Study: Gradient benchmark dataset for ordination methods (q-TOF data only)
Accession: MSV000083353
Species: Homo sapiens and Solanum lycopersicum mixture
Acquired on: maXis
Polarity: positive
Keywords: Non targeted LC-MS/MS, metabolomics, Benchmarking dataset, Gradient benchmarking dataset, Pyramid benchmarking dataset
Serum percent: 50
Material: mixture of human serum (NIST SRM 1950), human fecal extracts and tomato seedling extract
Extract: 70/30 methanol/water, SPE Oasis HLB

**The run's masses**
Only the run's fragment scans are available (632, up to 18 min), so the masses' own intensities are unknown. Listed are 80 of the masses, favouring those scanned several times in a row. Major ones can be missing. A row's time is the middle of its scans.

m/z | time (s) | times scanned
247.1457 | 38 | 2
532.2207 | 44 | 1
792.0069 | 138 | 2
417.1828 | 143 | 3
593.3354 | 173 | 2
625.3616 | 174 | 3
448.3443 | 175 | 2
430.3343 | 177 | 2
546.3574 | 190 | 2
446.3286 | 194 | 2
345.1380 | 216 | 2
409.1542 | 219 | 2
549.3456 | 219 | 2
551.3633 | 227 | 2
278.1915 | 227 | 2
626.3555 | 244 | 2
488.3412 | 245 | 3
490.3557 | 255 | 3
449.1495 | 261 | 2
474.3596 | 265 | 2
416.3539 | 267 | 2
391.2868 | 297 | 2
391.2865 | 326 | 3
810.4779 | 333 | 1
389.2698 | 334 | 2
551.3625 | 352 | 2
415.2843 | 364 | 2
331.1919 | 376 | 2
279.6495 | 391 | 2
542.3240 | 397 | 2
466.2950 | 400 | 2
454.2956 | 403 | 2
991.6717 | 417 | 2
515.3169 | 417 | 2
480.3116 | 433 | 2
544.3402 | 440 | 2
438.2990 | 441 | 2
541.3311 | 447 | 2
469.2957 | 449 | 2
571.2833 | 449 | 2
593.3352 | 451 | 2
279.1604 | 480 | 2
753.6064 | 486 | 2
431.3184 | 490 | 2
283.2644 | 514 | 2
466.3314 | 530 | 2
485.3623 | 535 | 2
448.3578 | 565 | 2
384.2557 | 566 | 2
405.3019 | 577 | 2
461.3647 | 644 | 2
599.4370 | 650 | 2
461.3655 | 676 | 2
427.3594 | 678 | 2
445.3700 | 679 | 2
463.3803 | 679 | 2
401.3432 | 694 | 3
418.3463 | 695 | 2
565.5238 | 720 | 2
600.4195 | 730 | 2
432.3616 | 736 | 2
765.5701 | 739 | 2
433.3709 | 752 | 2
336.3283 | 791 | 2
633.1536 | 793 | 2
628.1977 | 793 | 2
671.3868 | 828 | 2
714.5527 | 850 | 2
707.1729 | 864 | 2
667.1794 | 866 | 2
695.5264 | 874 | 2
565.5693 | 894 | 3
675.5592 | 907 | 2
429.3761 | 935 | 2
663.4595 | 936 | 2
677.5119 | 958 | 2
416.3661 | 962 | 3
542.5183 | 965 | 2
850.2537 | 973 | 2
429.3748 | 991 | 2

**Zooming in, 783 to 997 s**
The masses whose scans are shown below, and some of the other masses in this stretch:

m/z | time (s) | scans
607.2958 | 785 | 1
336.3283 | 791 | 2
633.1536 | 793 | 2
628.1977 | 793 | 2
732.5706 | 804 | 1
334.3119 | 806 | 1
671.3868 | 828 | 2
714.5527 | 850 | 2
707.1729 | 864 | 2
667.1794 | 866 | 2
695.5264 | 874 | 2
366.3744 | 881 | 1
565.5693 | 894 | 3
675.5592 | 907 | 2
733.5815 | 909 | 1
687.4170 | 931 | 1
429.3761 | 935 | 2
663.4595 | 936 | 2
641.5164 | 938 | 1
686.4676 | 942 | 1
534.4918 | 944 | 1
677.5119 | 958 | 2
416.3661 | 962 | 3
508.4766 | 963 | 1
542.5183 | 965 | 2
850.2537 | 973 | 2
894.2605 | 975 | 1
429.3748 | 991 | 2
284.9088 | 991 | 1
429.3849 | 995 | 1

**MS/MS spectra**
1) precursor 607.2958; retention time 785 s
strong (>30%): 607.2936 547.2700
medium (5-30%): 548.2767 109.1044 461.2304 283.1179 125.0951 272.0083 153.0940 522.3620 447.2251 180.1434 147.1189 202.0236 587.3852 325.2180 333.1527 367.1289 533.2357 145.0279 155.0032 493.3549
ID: Tentative composition C36H39N4O5+. This scan alone may not settle the call. Confidence 0.84.
Assigned peaks:
- 145.0279 C9H5O2+
- 283.1179 C12H17N3O5+•
- 325.2180 C22H29O2+
- 333.1527 C25H19N+•
- 367.1289 C20H19N2O5+
- 461.2304 C27H31N3O4+•
- 547.2700 C34H35N4O3+ (C2H4O2 lost)
- 548.2767 C34H36N4O3+•
- 607.2936 precursor

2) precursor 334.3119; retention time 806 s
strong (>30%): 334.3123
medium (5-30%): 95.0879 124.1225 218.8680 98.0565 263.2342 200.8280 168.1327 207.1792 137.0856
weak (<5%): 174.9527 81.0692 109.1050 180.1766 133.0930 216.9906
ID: The ion is C22H40NO+. This scan alone may not settle the call.

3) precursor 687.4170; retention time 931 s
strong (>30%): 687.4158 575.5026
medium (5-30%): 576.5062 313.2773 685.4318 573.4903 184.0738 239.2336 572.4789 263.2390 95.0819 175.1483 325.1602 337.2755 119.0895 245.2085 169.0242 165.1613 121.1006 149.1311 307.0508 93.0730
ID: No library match. Formula: undetermined. Small ions: 169.0242 C6H5N2O4+, 121.1006 C9H13+.

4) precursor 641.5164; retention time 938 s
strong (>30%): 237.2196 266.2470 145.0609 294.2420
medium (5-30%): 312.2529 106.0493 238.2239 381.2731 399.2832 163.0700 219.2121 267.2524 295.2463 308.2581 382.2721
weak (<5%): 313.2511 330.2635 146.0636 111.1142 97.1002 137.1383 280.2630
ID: The ion is C36H69N2O7+. Confidence 1.00. Class: Carboxylic acids and derivatives.
Assigned peaks:
- 106.0493 C3H8NO3+
- 145.0609 C5H9N2O3+
- 219.2121 C16H27+
- 266.2470 C17H32NO+
- 294.2420 C18H32NO2+
- 308.2581 C19H34NO2+
- 312.2529 C18H34NO3+
- 330.2635 C18H36NO4+

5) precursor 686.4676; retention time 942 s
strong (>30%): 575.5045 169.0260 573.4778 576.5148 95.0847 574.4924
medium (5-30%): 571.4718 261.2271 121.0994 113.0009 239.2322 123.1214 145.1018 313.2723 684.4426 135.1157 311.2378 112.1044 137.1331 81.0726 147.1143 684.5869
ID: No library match. Formula: undetermined. Small ions: 145.1018 C11H13+, 137.1331 C10H17+.

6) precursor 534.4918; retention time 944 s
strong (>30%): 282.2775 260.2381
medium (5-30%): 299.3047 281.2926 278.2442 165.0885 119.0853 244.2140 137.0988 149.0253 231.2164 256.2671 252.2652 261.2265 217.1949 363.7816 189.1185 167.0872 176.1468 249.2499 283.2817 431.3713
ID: Tentative composition C34H64NO3+.

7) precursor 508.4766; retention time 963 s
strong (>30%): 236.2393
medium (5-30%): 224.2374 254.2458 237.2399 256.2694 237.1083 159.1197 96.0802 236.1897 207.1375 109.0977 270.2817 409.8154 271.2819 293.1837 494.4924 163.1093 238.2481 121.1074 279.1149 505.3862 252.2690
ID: Tentative composition C32H62NO3+. This scan alone may not settle the call.

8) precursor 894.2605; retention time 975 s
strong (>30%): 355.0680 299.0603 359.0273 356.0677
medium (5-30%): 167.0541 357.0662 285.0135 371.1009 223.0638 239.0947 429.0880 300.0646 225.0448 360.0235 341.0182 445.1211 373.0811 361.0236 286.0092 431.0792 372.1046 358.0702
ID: Likely siloxane background ion. Confidence 0.95.

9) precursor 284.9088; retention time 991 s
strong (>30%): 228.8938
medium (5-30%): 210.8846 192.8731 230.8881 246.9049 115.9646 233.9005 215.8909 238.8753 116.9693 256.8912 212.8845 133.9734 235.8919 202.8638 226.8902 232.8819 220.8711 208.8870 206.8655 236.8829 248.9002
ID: Likely inorganic or metal-containing ion. Confidence 0.65.

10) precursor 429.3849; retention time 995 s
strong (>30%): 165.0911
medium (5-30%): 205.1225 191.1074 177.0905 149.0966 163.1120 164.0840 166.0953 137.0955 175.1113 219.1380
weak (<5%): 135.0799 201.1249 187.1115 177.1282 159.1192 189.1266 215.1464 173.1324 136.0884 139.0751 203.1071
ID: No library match. Formula: undetermined. Small ions: 163.1120 C11H15O+, 149.0966 C10H13O+.

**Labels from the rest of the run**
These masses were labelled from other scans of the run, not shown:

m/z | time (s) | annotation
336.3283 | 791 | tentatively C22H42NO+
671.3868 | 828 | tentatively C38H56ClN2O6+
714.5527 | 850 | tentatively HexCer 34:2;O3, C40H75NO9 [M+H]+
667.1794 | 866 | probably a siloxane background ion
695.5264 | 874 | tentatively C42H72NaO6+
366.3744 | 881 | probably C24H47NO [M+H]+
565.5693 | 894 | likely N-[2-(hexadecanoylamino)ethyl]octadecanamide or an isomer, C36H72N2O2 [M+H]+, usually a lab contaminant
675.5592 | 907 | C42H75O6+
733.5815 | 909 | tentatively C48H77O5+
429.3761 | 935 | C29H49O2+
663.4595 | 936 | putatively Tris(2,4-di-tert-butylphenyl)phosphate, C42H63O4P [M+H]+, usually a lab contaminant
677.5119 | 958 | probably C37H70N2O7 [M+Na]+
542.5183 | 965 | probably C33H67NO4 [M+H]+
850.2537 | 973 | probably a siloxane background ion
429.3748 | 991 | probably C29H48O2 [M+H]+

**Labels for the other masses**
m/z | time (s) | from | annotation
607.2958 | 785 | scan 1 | tentatively C36H39N4O5+
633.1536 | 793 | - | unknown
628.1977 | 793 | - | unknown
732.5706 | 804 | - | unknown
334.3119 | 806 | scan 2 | probably C22H40NO+
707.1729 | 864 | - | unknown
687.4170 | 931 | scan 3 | unknown
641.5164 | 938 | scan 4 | C36H69N2O7+
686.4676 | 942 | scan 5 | unknown
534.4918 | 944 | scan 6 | tentatively C34H64NO3+
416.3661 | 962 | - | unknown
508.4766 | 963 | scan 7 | tentatively C32H62NO3+
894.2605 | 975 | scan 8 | probably a siloxane background ion
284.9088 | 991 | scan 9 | probably an inorganic or metal-containing ion
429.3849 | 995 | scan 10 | unknown